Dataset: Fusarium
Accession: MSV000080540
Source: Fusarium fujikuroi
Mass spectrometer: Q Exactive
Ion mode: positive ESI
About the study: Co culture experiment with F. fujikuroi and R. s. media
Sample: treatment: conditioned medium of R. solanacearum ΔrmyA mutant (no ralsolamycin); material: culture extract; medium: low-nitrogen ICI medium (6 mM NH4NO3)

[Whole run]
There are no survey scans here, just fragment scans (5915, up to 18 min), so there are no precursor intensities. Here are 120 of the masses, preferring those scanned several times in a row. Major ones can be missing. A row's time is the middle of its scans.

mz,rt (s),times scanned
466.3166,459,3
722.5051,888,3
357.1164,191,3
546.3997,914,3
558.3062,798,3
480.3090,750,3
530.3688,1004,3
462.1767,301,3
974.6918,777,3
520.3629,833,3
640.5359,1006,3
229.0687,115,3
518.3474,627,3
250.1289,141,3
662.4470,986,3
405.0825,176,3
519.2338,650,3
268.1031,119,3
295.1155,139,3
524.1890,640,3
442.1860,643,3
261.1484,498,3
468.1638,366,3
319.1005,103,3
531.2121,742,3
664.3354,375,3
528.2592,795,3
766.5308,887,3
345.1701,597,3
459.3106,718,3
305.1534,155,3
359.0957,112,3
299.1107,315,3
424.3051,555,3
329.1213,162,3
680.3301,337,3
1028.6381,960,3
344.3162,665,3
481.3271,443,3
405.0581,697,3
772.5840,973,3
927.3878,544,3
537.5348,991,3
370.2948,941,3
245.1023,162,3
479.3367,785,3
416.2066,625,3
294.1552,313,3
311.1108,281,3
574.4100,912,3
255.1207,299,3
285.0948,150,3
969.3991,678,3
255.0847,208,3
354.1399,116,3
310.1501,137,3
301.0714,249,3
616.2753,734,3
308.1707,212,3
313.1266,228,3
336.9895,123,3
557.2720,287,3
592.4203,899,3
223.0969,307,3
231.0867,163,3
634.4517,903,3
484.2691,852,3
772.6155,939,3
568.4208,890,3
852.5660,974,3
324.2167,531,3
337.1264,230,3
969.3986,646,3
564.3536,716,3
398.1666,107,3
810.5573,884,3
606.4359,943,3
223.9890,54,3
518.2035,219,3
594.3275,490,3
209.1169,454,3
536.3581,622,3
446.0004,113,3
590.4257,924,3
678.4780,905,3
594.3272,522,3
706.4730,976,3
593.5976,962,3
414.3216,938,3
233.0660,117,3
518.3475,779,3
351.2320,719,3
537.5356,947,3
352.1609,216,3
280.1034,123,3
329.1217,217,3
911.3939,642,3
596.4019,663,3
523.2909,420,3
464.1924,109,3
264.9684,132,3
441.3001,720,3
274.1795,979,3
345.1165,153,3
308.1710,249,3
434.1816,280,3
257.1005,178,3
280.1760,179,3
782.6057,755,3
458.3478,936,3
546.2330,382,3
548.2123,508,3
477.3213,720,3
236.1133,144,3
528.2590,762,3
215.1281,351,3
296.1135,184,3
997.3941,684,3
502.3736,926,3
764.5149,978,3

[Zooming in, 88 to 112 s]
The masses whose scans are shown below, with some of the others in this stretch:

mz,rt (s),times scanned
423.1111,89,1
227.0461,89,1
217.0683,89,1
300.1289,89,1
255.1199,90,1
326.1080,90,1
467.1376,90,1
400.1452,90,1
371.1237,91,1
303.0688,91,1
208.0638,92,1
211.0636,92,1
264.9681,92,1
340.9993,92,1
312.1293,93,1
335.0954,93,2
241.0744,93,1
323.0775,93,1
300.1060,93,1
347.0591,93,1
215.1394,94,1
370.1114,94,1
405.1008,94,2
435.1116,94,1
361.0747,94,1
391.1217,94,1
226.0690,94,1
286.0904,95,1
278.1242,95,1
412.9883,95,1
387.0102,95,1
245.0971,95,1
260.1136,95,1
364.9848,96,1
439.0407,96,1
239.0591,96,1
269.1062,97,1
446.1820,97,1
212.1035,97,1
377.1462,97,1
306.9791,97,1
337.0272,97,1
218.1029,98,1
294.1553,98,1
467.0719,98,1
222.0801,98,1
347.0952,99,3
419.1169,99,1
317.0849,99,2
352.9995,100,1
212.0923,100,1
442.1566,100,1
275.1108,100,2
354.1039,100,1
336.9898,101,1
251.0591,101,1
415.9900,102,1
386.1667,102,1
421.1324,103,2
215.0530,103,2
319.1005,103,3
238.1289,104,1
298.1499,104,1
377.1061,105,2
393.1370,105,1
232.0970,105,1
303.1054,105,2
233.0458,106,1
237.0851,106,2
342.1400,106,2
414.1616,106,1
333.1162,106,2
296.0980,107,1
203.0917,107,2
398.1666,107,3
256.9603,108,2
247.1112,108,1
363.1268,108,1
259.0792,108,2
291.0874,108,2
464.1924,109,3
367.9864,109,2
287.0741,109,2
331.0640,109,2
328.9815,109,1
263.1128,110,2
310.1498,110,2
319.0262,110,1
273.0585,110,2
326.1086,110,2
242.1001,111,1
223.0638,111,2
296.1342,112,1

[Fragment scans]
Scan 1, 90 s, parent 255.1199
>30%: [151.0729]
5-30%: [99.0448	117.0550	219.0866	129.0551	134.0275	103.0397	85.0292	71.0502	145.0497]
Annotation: Ion formula probably C9H15N6O3+.
Annotated peaks: 117.0550 C5H9O3+ | 103.0397 C4H7O3+ | 99.0448 C5H7O2+ | 85.0292 C4H5O2+ | 71.0502 C4H7O+
Structure candidates for C9H14N6O3 [M+H]+, most likely first: 2-[(2,6-diaminopurin-9-yl)methoxy]propane-1,3-diol, Nc1nc(N)c2ncn(COC(CO)CO)c2n1: 0.38 | 2-[(2,6-diaminopurin-9-yl)oxymethyl]propane-1,3-diol, Nc1nc(N)c2ncn(OCC(CO)CO)c2n1: 0.03 | something else: 0.59

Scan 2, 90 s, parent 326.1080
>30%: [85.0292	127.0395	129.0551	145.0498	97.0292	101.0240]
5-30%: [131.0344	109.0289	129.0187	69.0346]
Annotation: Likely formula C11H16O10 ([M+NH4]+, ion C11H20NO10+).
Annotated peaks: 145.0498 C6H9O4+ | 131.0344 C5H7O4+ | 129.0551 C6H9O3+ | 129.0187 C5H5O4+ | 127.0395 C6H7O3+ | 109.0289 C6H5O2+ | 101.0240 C4H5O3+ | 97.0292 C5H5O2+ | 85.0292 C4H5O2+ | 69.0346 C4H5O+

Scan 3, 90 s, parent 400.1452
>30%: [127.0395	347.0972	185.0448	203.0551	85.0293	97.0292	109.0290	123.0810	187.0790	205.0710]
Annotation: Ion formula probably C14H26NO12+.
Annotated peaks: 347.0972 C14H19O10+ loss of 2 H2O + NH3 | 205.0710 C8H13O6+ | 203.0551 C8H11O6+ | 185.0448 C8H9O5+ | 127.0395 C6H7O3+ | 123.0810 C8H11O+ | 109.0290 C6H5O2+ | 97.0292 C5H5O2+ | 85.0293 C4H5O2+

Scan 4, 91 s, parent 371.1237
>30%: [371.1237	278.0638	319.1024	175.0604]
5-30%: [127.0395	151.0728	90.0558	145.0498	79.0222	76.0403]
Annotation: Fragments with one fitting formula: 127.0395 C6H7O3+, 90.0558 C3H8NO2+, 76.0403 C2H6NO2+.

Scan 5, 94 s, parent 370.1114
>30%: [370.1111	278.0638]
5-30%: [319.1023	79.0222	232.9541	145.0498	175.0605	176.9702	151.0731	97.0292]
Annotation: Fragments with one fitting formula: 97.0292 C5H5O2+.

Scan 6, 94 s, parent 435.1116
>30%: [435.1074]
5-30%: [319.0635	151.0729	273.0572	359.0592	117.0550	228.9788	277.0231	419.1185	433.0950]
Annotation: Fragments with one fitting formula: 117.0550 C5H9O3+.

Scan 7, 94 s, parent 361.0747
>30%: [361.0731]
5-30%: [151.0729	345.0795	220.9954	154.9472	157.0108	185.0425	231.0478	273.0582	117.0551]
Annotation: Losses from the precursor: C6H8O6 to 185.0425. Fragments with one fitting formula: 117.0551 C5H9O3+.

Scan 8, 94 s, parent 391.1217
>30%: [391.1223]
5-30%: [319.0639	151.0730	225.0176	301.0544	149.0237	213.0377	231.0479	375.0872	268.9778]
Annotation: Unassigned.

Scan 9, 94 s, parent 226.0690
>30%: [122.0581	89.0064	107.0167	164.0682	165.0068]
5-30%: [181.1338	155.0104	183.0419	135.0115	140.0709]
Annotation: Composition C8H13NNaO5+; not identified further. Another ion of the same compound would help confirm this. Much of the strong signal is not assigned to this ion.

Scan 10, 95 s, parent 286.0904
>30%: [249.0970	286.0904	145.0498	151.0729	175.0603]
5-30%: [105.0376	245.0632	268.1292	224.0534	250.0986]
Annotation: Formula candidates: C10H17NNaO7+ 0.16.

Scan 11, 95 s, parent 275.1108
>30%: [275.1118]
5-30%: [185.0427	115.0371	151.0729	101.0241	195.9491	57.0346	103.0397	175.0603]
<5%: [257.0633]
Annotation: Ion formula probably C10H20NaO7+. May be an in-source fragment.
Annotated peaks: 275.1118 C10H20NaO7+ precursor | 185.0427 C6H10NaO5+ loss of C4H10O2 | 175.0603 C7H11O5+ | 151.0729 C7H12NaO2+ | 115.0371 C3H8NaO3+ | 103.0397 C4H7O3+ | 101.0241 C4H5O3+ | 57.0346 C3H5O+

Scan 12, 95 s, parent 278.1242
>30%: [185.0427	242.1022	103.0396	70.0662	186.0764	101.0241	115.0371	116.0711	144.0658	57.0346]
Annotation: Ion formula probably C12H16N5O3+. Another ion of the same compound would help confirm this.
Annotated peaks: 186.0764 C6H10N4O3+• | 144.0658 C6H10NO3+ | 116.0711 C5H10NO2+ | 103.0396 C4H7O3+ | 101.0241 C4H5O3+ | 70.0662 C4H8N+ | 57.0346 C3H5O+

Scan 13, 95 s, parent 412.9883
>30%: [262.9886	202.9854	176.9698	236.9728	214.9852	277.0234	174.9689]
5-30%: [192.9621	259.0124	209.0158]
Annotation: Unassigned.

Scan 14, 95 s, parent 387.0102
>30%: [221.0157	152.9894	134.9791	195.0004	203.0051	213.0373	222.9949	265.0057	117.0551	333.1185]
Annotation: Fragments with one fitting formula: 117.0551 C5H9O3+.

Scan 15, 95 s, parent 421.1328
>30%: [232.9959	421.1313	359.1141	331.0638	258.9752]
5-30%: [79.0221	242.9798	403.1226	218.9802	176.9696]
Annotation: Reads as metal adduct ion.

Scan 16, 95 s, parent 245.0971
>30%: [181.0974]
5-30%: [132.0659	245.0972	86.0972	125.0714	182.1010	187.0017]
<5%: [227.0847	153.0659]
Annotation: Fragments with one fitting formula: 132.0659 C5H10NO3+, 125.0714 C6H9N2O+, 86.0972 C5H12N+. Commonly read as 86.0972 (leucine or isoleucine immonium), though other structures fit.

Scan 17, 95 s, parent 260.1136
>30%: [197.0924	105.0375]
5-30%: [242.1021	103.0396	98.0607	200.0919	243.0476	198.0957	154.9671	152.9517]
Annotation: Fragments with one fitting formula: 103.0396 C4H7O3+, 98.0607 C5H8NO+.

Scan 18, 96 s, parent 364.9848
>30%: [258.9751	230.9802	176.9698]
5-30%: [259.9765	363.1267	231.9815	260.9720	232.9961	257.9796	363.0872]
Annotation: Reads as inorganic or metal-containing ion.

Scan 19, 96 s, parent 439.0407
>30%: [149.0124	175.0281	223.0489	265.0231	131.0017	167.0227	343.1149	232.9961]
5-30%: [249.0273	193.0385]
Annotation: Unassigned.

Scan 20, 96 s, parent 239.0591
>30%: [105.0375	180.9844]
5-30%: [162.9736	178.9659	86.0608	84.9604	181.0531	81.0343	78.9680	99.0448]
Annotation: Fragments with one fitting formula: 99.0448 C5H7O2+, 86.0608 C4H8NO+, 81.0343 C5H5O+.

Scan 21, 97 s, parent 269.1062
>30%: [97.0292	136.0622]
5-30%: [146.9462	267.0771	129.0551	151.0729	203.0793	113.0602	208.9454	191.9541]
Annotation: Fragments with one fitting formula: 113.0602 C6H9O2+, 97.0292 C5H5O2+.

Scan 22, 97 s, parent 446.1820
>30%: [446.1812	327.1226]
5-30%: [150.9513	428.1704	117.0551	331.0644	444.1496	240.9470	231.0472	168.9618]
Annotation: Fragments with one fitting formula: 117.0551 C5H9O3+.

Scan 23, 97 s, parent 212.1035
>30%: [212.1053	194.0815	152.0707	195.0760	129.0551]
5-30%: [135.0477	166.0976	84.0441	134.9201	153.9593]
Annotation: Fragments with one fitting formula: 166.0976 C8H12N3O+, 129.0551 C6H9O3+, 84.0441 C4H6NO+. Commonly read as 84.0441 (glutamate or glutamine fragment), though other structures fit.

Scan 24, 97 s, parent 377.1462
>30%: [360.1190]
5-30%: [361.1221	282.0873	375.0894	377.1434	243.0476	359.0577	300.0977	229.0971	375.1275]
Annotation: Ion formula probably C17H21N4O6+. A better scan would help confirm this.
Annotated peaks: 377.1434 C17H21N4O6+ precursor | 360.1190 C17H18N3O6+ loss of NH3 | 300.0977 C15H14N3O4+ loss of C2H7NO2 | 282.0873 C15H12N3O3+ | 229.0971 C13H13N2O2+

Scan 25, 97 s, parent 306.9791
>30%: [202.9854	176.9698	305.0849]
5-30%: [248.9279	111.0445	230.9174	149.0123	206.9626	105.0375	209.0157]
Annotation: No confident match or formula.

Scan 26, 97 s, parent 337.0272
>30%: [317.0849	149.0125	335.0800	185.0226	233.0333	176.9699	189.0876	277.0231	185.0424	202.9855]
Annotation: No annotation.

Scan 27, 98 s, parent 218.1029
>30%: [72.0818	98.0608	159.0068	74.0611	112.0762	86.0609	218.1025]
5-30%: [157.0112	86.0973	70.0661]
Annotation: Losses from the precursor: C5H8O4 to 86.0609. Fragments with one fitting formula: 112.0762 C6H10NO+, 98.0608 C5H8NO+, 86.0973 C5H12N+, 86.0609 C4H8NO+. Commonly read as 86.0973 (leucine or isoleucine immonium), though other structures fit.

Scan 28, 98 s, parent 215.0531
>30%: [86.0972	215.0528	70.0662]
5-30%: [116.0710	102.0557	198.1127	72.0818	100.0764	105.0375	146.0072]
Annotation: Not annotated.

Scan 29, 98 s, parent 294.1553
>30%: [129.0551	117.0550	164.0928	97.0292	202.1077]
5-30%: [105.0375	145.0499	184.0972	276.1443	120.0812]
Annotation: Ion formula probably C12H24NO7+.
Annotated peaks: 276.1443 C12H22NO6+ loss of H2O | 202.1077 C9H16NO4+ loss of C3H8O3 | 184.0972 C9H14NO3+ | 164.0928 C6H14NO4+ | 145.0499 C6H9O4+ | 129.0551 C6H9O3+ | 120.0812 C8H10N+ | 117.0550 C5H9O3+ | 97.0292 C5H5O2+

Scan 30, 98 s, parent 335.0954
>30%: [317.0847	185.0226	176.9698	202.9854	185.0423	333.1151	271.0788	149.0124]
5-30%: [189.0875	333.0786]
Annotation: Not annotated.

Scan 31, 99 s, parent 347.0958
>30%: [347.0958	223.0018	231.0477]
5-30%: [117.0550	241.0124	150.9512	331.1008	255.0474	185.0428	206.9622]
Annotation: Ion formula probably C12H20NaO10+. A better scan would help confirm this.

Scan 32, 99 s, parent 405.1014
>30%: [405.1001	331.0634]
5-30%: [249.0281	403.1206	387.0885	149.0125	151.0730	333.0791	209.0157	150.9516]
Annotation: Reads as iron adduct ion (FeC14H27N3O5S+).

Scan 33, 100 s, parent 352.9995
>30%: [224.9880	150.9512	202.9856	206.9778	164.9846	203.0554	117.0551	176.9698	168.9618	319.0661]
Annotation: Fragments with one fitting formula: 117.0551 C5H9O3+.

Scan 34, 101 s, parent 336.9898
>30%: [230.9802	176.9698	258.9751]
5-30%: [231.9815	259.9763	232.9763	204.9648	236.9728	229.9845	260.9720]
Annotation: Reads as inorganic or metal-containing ion.

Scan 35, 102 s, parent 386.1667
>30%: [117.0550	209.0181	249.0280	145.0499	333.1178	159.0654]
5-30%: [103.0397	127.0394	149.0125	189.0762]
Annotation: Fragments with one fitting formula: 127.0394 C6H7O3+, 117.0550 C5H9O3+, 103.0397 C4H7O3+.

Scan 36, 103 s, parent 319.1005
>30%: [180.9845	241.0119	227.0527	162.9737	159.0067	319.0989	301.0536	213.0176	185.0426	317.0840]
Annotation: Ion formula probably C11H20NaO9+. A better scan would help confirm this. Much of the strong signal is not assigned to this ion.

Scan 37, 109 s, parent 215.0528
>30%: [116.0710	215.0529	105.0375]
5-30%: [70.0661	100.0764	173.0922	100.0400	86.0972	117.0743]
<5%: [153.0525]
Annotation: Not annotated.

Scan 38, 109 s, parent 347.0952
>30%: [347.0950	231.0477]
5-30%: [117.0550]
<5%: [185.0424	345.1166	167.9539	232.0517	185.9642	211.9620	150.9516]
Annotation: Likely formula C12H20O10 ([M+Na]+, ion C12H20NaO10+).
Annotated peaks: 347.0950 C12H20NaO10+ precursor | 231.0477 C7H12NaO7+ | 185.0424 C6H10NaO5+ | 117.0550 C5H9O3+

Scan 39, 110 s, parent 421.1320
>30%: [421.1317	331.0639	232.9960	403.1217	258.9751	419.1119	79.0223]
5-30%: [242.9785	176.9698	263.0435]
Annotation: Reads as metal adduct ion.

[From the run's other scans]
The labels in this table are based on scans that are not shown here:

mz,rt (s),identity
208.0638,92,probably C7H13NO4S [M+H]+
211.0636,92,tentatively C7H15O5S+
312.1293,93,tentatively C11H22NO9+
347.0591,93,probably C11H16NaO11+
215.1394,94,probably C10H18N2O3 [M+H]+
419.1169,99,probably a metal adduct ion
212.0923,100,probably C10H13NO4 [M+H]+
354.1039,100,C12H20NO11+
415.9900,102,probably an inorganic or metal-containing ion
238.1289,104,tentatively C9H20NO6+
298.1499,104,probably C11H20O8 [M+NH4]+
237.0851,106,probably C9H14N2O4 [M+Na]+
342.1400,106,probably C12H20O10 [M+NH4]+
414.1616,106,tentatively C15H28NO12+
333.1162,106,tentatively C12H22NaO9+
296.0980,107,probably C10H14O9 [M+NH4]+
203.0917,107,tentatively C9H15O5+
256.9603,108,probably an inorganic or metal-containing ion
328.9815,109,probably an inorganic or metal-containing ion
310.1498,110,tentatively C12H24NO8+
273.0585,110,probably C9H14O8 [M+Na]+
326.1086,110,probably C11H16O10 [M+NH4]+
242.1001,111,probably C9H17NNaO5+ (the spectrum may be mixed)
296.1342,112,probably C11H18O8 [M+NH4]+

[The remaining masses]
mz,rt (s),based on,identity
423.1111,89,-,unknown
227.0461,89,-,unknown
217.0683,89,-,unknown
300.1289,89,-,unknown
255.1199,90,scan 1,tentatively C9H15N6O3+
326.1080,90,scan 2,probably C11H16O10 [M+NH4]+
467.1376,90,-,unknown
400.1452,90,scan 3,tentatively C14H26NO12+
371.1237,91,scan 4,unknown
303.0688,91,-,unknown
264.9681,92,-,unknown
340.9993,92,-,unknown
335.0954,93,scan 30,unknown
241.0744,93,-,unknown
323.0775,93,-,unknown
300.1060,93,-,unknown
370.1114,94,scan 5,unknown
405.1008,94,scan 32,probably an iron adduct ion
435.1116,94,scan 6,unknown
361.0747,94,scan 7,unknown
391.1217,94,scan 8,unknown
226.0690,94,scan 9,probably C8H13NNaO5+ (the spectrum may be mixed)
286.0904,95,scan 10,unknown
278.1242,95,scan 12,tentatively C12H16N5O3+
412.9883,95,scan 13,unknown
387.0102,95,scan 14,unknown
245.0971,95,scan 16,unknown
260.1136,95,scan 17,unknown
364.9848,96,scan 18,probably an inorganic or metal-containing ion
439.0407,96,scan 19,unknown
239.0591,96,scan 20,unknown
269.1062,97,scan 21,unknown
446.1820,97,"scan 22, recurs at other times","unknown (perhaps background, or a peak's tail)"
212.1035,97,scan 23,unknown
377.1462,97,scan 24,tentatively C17H21N4O6+
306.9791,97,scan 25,unknown
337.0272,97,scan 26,unknown
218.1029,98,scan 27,unknown
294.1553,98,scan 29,tentatively C12H24NO7+
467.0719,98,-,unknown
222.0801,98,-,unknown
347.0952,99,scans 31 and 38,probably C12H20O10 [M+Na]+
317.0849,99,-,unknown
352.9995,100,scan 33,unknown
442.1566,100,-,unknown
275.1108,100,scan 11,tentatively C10H20NaO7+
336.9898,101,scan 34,probably an inorganic or metal-containing ion
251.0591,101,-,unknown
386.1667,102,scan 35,unknown
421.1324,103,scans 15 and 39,probably a metal adduct ion
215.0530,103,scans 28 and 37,unknown
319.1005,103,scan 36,tentatively C11H20NaO9+ (the spectrum may be mixed)
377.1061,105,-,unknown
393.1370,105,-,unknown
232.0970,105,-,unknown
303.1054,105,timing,probably [M+Na]+ of the molecule that gives 298.1499 (C11H20O8)
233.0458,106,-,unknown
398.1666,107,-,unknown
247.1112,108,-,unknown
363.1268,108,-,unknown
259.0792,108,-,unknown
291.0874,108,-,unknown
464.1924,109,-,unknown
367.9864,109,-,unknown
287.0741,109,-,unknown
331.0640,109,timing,probably [M+Na]+ of the molecule that gives 326.1086 (C11H16O10)
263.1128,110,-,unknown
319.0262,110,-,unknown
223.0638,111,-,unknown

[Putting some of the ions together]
- At 104 s, 2 masses probably come from one molecule, C11H20O8: 298.1499 [M+NH4]+ and 303.1054 [M+Na]+.
- At 110 s, 2 masses probably come from one molecule, C11H16O10: 326.1086 [M+NH4]+ and 331.0640 [M+Na]+.